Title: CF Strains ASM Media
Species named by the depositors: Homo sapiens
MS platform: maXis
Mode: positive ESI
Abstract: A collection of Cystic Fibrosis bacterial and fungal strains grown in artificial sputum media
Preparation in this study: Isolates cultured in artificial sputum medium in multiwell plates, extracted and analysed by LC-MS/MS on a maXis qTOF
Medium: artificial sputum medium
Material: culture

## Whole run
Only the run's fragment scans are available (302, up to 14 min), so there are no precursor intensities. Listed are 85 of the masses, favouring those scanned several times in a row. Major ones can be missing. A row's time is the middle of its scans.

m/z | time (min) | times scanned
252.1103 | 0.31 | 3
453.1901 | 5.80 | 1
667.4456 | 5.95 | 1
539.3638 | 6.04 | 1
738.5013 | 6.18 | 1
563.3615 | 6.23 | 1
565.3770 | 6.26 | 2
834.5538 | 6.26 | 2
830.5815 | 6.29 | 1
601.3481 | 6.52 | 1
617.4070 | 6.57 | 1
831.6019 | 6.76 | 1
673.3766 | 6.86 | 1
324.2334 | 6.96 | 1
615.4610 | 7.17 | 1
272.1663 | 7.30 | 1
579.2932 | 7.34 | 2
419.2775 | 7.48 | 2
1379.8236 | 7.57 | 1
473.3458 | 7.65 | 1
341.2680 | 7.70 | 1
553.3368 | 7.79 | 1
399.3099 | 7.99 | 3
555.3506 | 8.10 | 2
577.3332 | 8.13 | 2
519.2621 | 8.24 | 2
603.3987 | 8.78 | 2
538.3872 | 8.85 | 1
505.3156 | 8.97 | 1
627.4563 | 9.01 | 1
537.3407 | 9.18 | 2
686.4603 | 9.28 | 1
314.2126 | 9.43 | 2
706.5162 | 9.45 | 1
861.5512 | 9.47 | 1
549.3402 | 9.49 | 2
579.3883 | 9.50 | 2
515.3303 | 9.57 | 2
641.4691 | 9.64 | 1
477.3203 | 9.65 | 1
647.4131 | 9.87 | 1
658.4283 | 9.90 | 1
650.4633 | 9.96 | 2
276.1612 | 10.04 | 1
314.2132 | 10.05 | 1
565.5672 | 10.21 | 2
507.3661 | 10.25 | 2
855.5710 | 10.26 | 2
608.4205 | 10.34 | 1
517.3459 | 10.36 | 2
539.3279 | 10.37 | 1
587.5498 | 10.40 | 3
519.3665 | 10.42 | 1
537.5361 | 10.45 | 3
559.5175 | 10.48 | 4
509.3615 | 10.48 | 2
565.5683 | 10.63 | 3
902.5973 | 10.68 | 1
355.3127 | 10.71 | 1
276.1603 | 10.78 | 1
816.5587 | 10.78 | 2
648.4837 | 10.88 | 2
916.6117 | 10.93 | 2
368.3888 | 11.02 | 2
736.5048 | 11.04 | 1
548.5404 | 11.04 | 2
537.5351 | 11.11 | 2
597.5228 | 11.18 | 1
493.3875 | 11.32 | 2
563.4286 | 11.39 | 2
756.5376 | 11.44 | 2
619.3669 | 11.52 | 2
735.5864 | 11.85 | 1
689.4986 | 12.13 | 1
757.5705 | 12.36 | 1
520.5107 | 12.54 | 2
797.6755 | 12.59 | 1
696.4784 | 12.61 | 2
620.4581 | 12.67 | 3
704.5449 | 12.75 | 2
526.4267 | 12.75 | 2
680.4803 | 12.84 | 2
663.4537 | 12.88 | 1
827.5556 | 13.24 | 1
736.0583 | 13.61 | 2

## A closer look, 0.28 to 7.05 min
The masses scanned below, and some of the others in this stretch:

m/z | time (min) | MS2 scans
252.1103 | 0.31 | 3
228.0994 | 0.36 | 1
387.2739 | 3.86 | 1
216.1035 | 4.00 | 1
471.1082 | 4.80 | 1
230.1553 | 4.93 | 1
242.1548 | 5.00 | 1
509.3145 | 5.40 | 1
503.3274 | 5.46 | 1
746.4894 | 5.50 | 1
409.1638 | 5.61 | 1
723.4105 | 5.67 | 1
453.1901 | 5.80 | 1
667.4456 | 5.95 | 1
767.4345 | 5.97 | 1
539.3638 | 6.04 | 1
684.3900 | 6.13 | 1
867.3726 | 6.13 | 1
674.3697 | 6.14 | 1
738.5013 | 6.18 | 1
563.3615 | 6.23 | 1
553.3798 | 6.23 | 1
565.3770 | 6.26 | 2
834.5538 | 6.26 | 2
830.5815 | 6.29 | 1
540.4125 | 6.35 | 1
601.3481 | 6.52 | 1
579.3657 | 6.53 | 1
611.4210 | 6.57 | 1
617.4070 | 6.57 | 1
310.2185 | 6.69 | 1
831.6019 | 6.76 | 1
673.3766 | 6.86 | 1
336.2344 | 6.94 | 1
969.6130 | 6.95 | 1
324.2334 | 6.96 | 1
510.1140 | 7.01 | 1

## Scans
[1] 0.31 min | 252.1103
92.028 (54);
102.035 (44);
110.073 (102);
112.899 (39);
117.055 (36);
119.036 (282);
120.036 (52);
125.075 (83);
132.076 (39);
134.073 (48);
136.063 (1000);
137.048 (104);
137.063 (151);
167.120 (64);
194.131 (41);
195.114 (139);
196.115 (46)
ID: Tentatively Deoxyadenosine, Nc1ncnc2c1ncn2C1CC(O)C(CO)O1 or a related isomer (C10H13N5O3, [M+H]+).
Peak assignments:
  136.063 C5H6N5+
  119.036 C5H3N4+
  102.035 C7H4N+
Chance of each structure for C10H13N5O3 [M+H]+:
  Deoxyadenosine, Nc1ncnc2c1ncn2C1CC(O)C(CO)O1: 40%
  5'-deoxyadenosine, CC1OC(n2cnc3c(N)ncnc32)C(O)C1O: 6%
  cordycepin, Nc1ncnc2c1ncn2C1OC(CO)CC1O: 5%
  something else: 49%

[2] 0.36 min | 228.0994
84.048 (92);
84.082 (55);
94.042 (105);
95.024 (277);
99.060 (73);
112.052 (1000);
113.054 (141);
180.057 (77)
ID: Tentatively Deoxycytidine, N=c1ccn(C2CC(O)C(CO)O2)c(O)n1 or a related isomer (C9H13N3O4, [M+H]+).
Peak assignments:
  95.024 C4H3N2O+
Chance of each structure for C9H13N3O4 [M+H]+:
  Deoxycytidine, N=c1ccn(C2CC(O)C(CO)O2)c(O)n1: 50%
  CC1OC(n2ccc(N)nc2=O)C(O)C1O: 3%
  something else: 47%

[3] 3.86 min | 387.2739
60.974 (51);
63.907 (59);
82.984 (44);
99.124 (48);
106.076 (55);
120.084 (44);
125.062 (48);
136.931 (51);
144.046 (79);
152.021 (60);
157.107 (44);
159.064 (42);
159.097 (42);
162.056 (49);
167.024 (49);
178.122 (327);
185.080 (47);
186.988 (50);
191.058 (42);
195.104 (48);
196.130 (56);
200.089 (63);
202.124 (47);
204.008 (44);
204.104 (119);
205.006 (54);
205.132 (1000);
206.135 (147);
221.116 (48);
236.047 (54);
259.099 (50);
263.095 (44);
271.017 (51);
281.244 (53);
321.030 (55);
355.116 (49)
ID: Best ion formula, uncertain: C20H36N4NaO2+. This scan alone may not settle the call.
Peak assignments:
  205.132 C10H18N2NaO+
  196.130 C9H19NNaO2+
  185.080 C8H10N4Na+
  178.122 C11H16NO+
  162.056 C9H8NO2+
  159.064 C6H8N4Na+
  144.046 C9H6NO+

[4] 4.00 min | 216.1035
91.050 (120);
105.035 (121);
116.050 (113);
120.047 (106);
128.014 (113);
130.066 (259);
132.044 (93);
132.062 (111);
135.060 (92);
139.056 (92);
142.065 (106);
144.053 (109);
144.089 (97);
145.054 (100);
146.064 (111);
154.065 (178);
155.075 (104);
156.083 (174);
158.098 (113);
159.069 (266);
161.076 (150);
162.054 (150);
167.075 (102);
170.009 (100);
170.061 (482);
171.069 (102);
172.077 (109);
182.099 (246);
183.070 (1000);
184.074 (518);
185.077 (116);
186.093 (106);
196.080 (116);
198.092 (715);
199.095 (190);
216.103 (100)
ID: Precursor loses H2O to 198.092, CH2O to 186.093, C2H6O to 170.061, C2H4O2 to 156.083. Low-mass fragments fit 142.065 C10H8N+, 130.066 C9H8N+, 116.050 C8H6N+. Commonly read as 130.066 (indole methylene), though other structures fit. No confident formula. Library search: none.

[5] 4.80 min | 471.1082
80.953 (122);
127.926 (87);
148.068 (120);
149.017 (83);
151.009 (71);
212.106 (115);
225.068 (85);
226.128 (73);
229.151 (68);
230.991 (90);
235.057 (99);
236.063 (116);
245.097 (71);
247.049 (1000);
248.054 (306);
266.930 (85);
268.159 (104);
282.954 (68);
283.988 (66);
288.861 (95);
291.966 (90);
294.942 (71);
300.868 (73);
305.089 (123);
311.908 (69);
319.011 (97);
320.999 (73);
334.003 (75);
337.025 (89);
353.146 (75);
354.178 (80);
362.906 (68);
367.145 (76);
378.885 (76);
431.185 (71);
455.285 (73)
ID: Composition C26H16N4NaO4+; not identified further. This scan alone may not settle the call.

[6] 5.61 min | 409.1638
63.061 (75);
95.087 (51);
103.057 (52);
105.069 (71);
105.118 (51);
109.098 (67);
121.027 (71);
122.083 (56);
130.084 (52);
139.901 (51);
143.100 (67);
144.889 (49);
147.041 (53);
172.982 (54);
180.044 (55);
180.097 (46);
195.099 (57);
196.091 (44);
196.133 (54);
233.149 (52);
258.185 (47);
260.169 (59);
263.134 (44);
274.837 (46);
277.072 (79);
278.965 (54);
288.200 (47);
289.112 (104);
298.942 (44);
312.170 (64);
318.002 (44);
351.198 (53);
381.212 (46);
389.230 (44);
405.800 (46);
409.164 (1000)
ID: Best ion formula, uncertain: C22H26NaO6+. This scan alone may not settle the call.

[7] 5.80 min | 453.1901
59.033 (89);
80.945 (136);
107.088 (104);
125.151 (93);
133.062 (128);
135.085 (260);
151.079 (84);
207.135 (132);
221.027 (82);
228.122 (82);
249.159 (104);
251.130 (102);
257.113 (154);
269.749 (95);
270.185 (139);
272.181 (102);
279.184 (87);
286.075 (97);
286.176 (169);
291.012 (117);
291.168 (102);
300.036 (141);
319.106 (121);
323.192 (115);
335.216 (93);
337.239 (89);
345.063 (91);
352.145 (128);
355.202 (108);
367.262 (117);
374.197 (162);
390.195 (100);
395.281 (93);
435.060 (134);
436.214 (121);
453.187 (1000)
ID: Best ion formula, uncertain: C24H30NaO7+. This scan alone may not settle the call.

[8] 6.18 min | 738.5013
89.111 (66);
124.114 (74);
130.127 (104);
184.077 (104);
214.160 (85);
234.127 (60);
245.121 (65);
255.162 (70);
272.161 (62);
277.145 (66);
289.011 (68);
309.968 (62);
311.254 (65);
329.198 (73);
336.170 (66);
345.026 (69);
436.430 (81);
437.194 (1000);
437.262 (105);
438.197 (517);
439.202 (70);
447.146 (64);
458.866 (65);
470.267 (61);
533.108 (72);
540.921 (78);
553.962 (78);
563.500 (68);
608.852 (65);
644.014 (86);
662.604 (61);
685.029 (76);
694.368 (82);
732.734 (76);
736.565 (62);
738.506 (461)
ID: Best ion formula, uncertain: C41H73NO8P+.
Peak assignments:
  738.506 C41H73NO8P+ (precursor)
  563.500 C36H67O4+
  470.267 C24H41NO6P+
  277.145 C16H21O4+
  272.161 C10H27NO5P+
  214.160 C15H20N+
  184.077 C12H10NO+

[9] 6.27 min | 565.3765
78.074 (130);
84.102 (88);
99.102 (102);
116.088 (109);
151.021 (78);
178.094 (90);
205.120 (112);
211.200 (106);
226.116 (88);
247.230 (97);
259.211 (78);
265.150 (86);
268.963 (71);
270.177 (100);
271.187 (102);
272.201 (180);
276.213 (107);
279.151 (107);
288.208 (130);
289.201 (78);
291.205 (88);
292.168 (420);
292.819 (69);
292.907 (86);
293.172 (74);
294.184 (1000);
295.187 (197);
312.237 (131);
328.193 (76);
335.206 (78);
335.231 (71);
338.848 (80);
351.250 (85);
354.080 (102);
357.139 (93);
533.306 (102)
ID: Best ion formula, uncertain: C36H50N2NaO2+. This ion alone may not settle the call.
Peak assignments:
  279.151 C18H19N2O+
  272.201 C18H26NO+
  205.120 C11H18NaO2+

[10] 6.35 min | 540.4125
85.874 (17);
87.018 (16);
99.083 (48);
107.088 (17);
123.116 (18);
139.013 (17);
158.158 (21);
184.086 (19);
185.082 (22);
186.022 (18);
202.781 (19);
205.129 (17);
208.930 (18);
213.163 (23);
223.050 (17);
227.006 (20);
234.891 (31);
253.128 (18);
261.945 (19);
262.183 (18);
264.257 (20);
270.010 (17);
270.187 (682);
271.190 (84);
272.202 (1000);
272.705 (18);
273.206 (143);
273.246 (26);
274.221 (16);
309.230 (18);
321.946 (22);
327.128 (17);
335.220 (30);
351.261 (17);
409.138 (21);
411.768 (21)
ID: Formula candidates: C33H54N3O3+ 0.09. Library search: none.

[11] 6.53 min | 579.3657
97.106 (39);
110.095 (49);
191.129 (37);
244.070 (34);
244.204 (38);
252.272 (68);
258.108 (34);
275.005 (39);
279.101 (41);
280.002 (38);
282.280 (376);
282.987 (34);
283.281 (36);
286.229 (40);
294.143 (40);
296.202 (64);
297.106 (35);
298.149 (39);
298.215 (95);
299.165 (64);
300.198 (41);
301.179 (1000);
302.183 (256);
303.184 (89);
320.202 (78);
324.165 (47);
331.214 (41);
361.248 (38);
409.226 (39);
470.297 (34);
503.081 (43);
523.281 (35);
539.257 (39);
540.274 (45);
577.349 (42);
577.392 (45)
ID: Composition C34H52NaO6+; not identified further. This scan alone may not settle the call.
Peak assignments:
  331.214 C17H31O6+
  299.165 C19H23O3+

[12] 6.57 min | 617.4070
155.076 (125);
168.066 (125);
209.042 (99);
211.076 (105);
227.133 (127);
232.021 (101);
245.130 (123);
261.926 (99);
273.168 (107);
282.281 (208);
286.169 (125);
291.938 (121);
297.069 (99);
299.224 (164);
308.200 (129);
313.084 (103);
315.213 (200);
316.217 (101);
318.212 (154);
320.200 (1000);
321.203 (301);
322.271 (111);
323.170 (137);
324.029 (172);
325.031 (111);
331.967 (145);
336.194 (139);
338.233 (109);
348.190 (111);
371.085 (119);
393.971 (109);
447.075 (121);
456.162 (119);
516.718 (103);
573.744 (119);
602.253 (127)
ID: Best ion formula, uncertain: C40H54N2NaO2+. This ion alone may not settle the call.
Peak assignments:
  323.170 C18H24N2NaO2+
  322.271 C18H37NNaO2+
  315.213 C24H27+
  282.281 C18H36NO+
  211.076 C14H11O2+

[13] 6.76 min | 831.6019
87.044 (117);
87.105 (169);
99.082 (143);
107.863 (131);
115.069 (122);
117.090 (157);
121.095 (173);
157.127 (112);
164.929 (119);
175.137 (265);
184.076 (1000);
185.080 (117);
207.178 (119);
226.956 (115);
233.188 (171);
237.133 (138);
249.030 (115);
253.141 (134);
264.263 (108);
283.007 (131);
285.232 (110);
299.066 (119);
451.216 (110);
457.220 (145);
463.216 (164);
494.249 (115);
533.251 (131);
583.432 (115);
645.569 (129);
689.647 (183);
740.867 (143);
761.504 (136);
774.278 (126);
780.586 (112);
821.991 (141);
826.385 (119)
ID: Low-mass fragments fit 99.082 C6H11O+, 87.044 C4H7O2+. No confident formula. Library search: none.

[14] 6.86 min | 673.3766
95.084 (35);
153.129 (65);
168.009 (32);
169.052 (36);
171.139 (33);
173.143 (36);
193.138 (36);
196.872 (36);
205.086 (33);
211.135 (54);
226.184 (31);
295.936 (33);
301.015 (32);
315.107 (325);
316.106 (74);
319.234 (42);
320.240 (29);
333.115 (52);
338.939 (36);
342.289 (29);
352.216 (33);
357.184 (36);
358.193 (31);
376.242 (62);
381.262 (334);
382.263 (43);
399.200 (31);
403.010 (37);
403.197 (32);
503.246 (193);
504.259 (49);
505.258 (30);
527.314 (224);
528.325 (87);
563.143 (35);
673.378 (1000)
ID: Tentatively Rha-Rha-C10-C10, CCCCCCCC(CC(=O)O)OC(=O)CC(CCCCCCC)OC1OC(C)C(O)C(O)C1OC1OC(C)C(O)C(O)C1O or a related isomer (C32H58O13, [M+Na]+). Class: Fatty Acyls.
Peak assignments:
  673.378 C32H58NaO13+ (precursor)
  505.258 C22H42NaO11+
  205.086 C12H13O3+
  171.139 C10H19O2+

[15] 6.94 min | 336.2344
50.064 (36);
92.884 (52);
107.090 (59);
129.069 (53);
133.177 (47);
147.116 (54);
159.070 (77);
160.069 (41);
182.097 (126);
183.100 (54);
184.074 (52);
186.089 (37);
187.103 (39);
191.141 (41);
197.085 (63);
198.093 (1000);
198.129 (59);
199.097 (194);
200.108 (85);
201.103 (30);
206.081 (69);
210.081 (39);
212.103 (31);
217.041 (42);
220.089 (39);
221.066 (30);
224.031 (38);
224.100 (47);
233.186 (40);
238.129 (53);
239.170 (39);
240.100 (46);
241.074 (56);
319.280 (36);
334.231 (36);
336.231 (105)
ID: Formula candidates: C23H30NO+ 0.34. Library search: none.

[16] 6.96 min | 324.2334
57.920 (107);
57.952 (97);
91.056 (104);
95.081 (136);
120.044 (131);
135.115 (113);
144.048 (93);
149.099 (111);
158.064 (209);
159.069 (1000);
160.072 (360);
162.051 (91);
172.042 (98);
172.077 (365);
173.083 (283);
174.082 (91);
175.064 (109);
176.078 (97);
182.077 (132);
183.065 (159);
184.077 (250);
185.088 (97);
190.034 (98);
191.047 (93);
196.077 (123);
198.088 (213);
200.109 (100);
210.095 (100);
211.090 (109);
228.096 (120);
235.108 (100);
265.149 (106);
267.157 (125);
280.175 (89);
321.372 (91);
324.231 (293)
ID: Best ion formula, uncertain: C22H30NO+.

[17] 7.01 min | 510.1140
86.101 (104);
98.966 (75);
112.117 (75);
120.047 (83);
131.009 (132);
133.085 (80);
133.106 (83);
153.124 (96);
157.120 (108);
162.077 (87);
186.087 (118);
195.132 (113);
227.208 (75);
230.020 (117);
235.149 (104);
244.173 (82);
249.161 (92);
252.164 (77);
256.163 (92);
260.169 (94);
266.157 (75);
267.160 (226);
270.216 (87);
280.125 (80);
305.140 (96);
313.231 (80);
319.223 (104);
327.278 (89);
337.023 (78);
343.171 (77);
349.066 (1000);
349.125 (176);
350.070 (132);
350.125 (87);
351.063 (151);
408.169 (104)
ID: No confident formula. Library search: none.

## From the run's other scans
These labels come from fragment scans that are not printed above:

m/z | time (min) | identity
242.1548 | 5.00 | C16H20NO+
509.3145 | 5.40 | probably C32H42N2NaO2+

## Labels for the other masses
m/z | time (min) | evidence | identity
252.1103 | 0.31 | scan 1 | tentatively Deoxyadenosine or an isomer, C10H13N5O3 [M+H]+
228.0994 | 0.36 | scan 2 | tentatively Deoxycytidine or an isomer, C9H13N3O4 [M+H]+
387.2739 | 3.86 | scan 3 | tentatively C20H36N4NaO2+
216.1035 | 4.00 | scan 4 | not assigned
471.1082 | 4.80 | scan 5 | probably C26H16N4NaO4+
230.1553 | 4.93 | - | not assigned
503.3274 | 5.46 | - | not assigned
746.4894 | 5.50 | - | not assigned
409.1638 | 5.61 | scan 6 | tentatively C22H26NaO6+
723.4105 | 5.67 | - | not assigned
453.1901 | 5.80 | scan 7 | tentatively C24H30NaO7+
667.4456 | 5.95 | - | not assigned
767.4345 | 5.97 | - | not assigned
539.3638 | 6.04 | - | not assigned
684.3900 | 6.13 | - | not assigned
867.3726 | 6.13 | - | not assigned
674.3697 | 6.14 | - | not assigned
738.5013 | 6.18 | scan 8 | tentatively C41H73NO8P+
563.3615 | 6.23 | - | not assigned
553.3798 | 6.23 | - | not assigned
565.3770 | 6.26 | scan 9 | tentatively C36H50N2NaO2+
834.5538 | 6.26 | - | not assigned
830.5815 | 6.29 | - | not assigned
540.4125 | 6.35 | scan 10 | not assigned
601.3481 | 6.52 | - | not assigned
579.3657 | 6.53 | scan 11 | probably C34H52NaO6+
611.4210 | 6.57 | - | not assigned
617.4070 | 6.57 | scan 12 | tentatively C40H54N2NaO2+
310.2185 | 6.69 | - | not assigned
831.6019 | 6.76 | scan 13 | not assigned
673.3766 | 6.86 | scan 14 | tentatively Rha-Rha-C10-C10 or an isomer, C32H58O13 [M+Na]+
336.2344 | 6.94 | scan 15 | not assigned
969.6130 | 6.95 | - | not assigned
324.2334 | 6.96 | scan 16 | tentatively C22H30NO+
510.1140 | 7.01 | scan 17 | not assigned